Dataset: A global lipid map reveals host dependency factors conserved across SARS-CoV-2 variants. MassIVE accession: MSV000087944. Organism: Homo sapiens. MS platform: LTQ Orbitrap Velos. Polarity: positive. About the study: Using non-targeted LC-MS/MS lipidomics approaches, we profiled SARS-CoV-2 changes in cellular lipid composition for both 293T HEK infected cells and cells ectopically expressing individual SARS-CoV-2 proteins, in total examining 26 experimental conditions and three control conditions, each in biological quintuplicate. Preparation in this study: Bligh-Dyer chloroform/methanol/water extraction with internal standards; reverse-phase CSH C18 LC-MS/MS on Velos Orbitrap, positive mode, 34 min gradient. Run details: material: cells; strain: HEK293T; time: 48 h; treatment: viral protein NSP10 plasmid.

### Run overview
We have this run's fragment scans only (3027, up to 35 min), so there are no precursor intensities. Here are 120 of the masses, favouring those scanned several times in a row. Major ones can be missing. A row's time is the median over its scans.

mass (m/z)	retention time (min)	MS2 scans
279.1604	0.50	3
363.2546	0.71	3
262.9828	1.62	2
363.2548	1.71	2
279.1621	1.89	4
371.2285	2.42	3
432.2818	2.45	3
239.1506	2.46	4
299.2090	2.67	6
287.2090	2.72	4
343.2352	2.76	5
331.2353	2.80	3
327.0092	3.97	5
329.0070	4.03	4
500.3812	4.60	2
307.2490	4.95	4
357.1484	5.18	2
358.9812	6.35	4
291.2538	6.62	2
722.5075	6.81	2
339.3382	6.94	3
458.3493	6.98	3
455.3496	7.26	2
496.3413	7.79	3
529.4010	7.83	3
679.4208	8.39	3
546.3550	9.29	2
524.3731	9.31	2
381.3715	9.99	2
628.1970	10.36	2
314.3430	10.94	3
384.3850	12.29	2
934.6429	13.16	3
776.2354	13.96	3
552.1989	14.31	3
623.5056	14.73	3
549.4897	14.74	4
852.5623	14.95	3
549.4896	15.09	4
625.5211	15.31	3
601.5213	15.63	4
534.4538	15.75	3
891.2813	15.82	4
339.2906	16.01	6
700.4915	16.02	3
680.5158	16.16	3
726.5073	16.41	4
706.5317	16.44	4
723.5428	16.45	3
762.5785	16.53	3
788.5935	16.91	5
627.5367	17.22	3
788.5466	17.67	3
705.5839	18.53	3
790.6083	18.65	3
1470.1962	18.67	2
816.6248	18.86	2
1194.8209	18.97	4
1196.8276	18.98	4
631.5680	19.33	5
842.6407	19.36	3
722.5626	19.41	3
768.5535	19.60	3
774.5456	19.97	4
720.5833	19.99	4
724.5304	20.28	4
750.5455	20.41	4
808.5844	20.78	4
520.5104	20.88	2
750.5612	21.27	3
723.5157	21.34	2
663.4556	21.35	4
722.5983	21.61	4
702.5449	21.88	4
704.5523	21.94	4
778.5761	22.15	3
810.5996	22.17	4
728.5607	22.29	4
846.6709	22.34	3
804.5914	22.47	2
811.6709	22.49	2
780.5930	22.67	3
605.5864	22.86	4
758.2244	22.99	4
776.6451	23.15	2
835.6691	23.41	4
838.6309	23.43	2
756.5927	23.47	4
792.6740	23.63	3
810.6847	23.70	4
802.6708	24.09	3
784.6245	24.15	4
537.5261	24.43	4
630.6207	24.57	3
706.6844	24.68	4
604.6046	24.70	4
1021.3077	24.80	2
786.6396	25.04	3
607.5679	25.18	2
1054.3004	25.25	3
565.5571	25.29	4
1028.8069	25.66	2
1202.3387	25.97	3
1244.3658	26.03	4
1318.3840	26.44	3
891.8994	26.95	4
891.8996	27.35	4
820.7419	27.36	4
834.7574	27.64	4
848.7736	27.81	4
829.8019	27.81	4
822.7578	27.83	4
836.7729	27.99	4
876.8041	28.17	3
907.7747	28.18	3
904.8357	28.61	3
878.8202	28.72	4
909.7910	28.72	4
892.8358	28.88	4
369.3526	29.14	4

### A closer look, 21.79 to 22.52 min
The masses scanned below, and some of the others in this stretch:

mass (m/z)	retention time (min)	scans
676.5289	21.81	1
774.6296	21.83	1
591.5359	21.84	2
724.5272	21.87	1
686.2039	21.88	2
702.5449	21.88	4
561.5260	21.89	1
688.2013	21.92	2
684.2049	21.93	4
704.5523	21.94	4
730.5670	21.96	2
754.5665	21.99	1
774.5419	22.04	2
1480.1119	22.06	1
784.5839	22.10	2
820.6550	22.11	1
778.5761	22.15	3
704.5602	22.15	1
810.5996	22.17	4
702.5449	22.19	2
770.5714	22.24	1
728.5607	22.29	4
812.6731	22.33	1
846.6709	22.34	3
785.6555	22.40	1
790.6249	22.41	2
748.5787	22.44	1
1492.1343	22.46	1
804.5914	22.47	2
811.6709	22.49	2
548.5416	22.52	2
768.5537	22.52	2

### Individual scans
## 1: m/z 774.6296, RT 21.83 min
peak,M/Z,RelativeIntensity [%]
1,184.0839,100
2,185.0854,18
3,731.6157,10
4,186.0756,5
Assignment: Ion formula probably C44H87NO7P+. What was isolated is the M+2 isotope of that ion.

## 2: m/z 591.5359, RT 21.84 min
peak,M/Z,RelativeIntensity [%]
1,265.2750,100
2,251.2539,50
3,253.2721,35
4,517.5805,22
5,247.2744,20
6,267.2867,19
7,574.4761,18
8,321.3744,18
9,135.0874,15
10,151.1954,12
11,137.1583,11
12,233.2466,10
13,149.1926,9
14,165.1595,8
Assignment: The ion is C38H71O4+. A better scan would help confirm this. Much of the strong signal is not assigned to this ion.

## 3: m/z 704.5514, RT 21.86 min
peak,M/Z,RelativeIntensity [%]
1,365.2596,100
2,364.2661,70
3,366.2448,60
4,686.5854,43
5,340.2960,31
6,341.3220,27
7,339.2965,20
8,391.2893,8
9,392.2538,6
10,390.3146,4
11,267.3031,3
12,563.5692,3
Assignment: Ion formula probably C39H77NO7P+. What was isolated is the M+2 isotope of that ion.

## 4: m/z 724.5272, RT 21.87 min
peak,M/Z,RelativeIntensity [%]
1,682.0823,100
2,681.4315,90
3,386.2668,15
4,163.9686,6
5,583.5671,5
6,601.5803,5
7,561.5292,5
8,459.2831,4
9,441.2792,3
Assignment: The ion is C39H76NNaO7P+. A better scan would help confirm this. Much of the strong signal is not assigned to this ion.

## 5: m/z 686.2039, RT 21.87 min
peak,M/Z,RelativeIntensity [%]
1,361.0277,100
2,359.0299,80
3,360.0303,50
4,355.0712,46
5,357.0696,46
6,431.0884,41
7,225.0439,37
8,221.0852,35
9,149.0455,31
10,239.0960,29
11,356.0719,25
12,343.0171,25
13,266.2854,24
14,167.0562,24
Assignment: Likely siloxane background ion. Confidence 0.95.

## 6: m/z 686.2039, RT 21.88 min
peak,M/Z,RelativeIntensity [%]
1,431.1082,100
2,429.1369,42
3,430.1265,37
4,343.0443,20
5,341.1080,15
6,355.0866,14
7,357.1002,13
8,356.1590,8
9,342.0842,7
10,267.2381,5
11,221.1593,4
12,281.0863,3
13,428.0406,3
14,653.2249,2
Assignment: Likely siloxane background ion. A better scan would help confirm this. Confidence 0.93.

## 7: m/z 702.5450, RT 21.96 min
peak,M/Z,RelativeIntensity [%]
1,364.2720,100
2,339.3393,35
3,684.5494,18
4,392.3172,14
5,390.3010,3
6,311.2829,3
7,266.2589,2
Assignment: Ion formula probably C39H77NO7P+.

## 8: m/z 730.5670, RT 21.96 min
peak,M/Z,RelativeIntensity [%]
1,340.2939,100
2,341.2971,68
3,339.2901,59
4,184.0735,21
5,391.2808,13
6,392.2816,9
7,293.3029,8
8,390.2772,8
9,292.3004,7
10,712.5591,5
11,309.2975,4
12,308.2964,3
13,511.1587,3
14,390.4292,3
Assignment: Ion formula probably C41H79NO7P+. What was isolated is the M+2 isotope of that ion. Confidence 0.64.

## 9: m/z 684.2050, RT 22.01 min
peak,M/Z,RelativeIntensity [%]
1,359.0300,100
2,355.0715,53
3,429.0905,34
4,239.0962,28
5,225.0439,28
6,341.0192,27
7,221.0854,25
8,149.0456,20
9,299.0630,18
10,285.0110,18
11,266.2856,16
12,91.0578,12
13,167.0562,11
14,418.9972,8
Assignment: Likely siloxane background ion. Confidence 0.95.

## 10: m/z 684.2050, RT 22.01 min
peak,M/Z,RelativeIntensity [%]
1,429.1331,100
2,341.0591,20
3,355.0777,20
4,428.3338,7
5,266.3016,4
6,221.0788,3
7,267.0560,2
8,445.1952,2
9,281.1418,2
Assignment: Likely siloxane background ion. A better scan would help confirm this. Confidence 0.93.

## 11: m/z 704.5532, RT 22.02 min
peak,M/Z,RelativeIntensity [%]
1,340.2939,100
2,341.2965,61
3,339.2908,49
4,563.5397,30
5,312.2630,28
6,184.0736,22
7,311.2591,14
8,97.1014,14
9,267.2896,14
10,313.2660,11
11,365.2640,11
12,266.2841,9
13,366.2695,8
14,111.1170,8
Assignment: Small ions: 111.1170 C8H15+, 97.1014 C7H13+. No formula scored well. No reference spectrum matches.

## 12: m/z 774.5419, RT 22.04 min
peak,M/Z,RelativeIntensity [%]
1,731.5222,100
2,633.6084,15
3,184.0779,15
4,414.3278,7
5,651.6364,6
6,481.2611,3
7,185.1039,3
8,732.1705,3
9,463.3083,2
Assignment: Probably PE O-38:5, C43H78NO7P, as [M+Na]+. A better scan would help confirm this. Confidence 0.74.
Annotated peaks:
731.5222 C41H75NNaO6P+•

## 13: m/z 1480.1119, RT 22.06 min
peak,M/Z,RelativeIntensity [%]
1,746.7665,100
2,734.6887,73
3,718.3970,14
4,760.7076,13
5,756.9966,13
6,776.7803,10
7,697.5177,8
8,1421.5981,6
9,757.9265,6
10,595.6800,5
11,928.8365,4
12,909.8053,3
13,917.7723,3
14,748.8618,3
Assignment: Ion formula probably C84H157N2O14P2+. This ion alone may not settle the call. Much of the strong signal is not assigned to this ion.

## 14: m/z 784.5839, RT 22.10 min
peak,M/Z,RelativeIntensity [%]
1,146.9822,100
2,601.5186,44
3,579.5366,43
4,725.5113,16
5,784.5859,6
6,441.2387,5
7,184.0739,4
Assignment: Ion formula probably C42H84NNaO8P+. Confidence 0.63.
Annotated peaks:
784.5859 C42H84NNaO8P+ precursor
725.5113 C39H75NaO8P+
601.5186 C37H70NaO4+
441.2387 C21H39NaO6P+
146.9822 C2H5NaO4P+

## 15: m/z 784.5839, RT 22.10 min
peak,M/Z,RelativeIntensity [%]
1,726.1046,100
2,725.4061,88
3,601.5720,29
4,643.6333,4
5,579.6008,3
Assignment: Ion formula probably C42H84NNaO8P+. A better scan would help confirm this. Much of the strong signal is not assigned to this ion.

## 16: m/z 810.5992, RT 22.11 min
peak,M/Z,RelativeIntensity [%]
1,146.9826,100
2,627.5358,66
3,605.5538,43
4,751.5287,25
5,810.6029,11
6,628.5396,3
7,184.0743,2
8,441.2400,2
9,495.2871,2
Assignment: Ion formula probably C44H86NNaO8P+. A better scan would help confirm this. Confidence 0.87.
Annotated peaks:
810.6029 C44H86NNaO8P+ precursor
751.5287 C41H77NaO8P+
605.5538 C39H73O4+
146.9826 C2H5NaO4P+

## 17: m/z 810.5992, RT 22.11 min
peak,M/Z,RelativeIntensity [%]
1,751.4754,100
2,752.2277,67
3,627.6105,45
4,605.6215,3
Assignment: Ion formula probably C44H86NNaO8P+. A better scan would help confirm this. Much of the strong signal is not assigned to this ion.

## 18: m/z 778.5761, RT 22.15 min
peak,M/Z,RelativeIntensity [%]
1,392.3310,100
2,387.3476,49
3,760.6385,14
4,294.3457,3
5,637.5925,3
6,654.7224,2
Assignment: A weak lead: PE 40:4, C45H82NO8P, [M+H-H2O]+. A better scan would help confirm this. Confidence 0.67.
Annotated peaks:
387.3476 C23H47O4+

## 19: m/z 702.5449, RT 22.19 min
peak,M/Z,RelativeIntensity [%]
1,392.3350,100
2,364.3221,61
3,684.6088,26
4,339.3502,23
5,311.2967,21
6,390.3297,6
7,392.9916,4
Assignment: The ion is C39H77NO7P+. A better scan would help confirm this.

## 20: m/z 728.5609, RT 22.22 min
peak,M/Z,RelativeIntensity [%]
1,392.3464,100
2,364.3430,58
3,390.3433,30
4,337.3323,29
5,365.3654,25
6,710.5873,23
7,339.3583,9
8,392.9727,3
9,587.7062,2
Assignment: Ion formula probably C41H79NO7P+. Confidence 0.75. Class: Glycerophospholipids. A better scan would help confirm this.

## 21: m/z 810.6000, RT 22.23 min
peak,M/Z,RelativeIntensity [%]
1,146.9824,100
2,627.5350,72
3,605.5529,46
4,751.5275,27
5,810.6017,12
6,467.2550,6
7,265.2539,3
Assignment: The ion is C44H86NNaO8P+. A better scan would help confirm this. Confidence 0.90.
Annotated peaks:
810.6017 C44H86NNaO8P+ precursor
751.5275 C41H77NaO8P+
605.5529 C39H73O4+
467.2550 C23H41NaO6P+
146.9824 C2H5NaO4P+

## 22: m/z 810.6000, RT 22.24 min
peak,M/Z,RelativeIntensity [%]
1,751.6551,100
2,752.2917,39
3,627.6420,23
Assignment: Ion formula probably C44H86NNaO8P+. A better scan would help confirm this. Much of the strong signal is not assigned to this ion.

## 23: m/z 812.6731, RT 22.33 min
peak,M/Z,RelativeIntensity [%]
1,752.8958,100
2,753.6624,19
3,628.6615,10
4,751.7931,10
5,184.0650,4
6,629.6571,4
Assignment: Ion formula probably C47H92N2O6P+. What was isolated is the M+1 isotope of that ion.

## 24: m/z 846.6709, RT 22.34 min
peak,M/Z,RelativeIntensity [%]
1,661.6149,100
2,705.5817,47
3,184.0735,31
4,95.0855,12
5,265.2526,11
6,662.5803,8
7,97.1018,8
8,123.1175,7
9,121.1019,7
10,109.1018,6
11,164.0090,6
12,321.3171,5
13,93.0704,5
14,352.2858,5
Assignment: Small ions: 123.1175 C9H15+, 121.1019 C9H13+, 109.1018 C8H13+, 97.1018 C7H13+, 95.0855 C7H11+. No formula scored well. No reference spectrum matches.

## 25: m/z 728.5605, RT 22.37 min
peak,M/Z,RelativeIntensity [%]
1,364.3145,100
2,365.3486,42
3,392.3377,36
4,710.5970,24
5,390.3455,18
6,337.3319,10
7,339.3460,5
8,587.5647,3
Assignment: A weak lead: PE 36:1, C41H80NO8P, [M+H-H2O]+.

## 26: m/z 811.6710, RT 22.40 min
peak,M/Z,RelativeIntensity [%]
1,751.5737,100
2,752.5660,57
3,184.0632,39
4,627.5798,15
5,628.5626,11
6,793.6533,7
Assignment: Ion formula probably C47H92N2O6P+. A better scan would help confirm this. Much of the strong signal is not assigned to this ion.

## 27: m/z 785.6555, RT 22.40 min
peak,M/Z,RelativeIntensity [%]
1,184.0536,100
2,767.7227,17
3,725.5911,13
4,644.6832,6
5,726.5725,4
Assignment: Likely formula C45H89N2O6P ([M+H]+, ion C45H90N2O6P+). A better scan would help confirm this. Confidence 0.89.

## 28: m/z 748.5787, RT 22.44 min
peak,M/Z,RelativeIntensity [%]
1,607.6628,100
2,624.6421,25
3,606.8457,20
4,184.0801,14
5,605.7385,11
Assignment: Ion formula probably C41H81NO8P+. What was isolated is the M+2 isotope of that ion.

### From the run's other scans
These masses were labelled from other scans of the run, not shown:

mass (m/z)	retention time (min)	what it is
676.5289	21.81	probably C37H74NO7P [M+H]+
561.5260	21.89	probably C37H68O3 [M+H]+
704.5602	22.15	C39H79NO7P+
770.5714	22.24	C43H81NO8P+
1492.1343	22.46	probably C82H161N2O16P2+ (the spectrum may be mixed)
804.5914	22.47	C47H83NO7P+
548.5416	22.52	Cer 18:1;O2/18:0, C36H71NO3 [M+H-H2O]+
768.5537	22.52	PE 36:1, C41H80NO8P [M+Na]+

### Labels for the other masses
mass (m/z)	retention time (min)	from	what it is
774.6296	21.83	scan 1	perhaps an isotope peak of C44H87NO7P+
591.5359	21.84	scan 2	probably C38H71O4+ (the spectrum may be mixed)
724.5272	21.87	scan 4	probably C39H76NNaO7P+ (the spectrum may be mixed)
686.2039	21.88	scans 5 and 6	probably a siloxane background ion
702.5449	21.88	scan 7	tentatively C39H77NO7P+
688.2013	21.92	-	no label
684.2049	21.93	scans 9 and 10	probably a siloxane background ion
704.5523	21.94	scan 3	perhaps an isotope peak of C39H77NO7P+
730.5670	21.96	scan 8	perhaps an isotope peak of C41H79NO7P+
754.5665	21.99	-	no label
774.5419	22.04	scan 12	likely PE O-38:5, C43H78NO7P [M+Na]+
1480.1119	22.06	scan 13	tentatively C84H157N2O14P2+ (the spectrum may be mixed)
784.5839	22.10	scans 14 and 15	tentatively C42H84NNaO8P+
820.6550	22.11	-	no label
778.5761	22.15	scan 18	tentatively PE 40:4, C45H82NO8P [M+H-H2O]+
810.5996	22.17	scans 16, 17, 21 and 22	tentatively C44H86NNaO8P+
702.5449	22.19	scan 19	probably C39H77NO7P+
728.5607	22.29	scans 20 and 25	tentatively PE 36:1, C41H80NO8P [M+H-H2O]+
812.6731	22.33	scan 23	perhaps an isotope peak of C47H92N2O6P+
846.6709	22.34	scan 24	no label
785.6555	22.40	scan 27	probably C45H89N2O6P [M+H]+
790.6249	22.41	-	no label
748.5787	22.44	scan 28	perhaps an isotope peak of C41H81NO8P+
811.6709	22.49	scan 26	tentatively C47H92N2O6P+ (the spectrum may be mixed)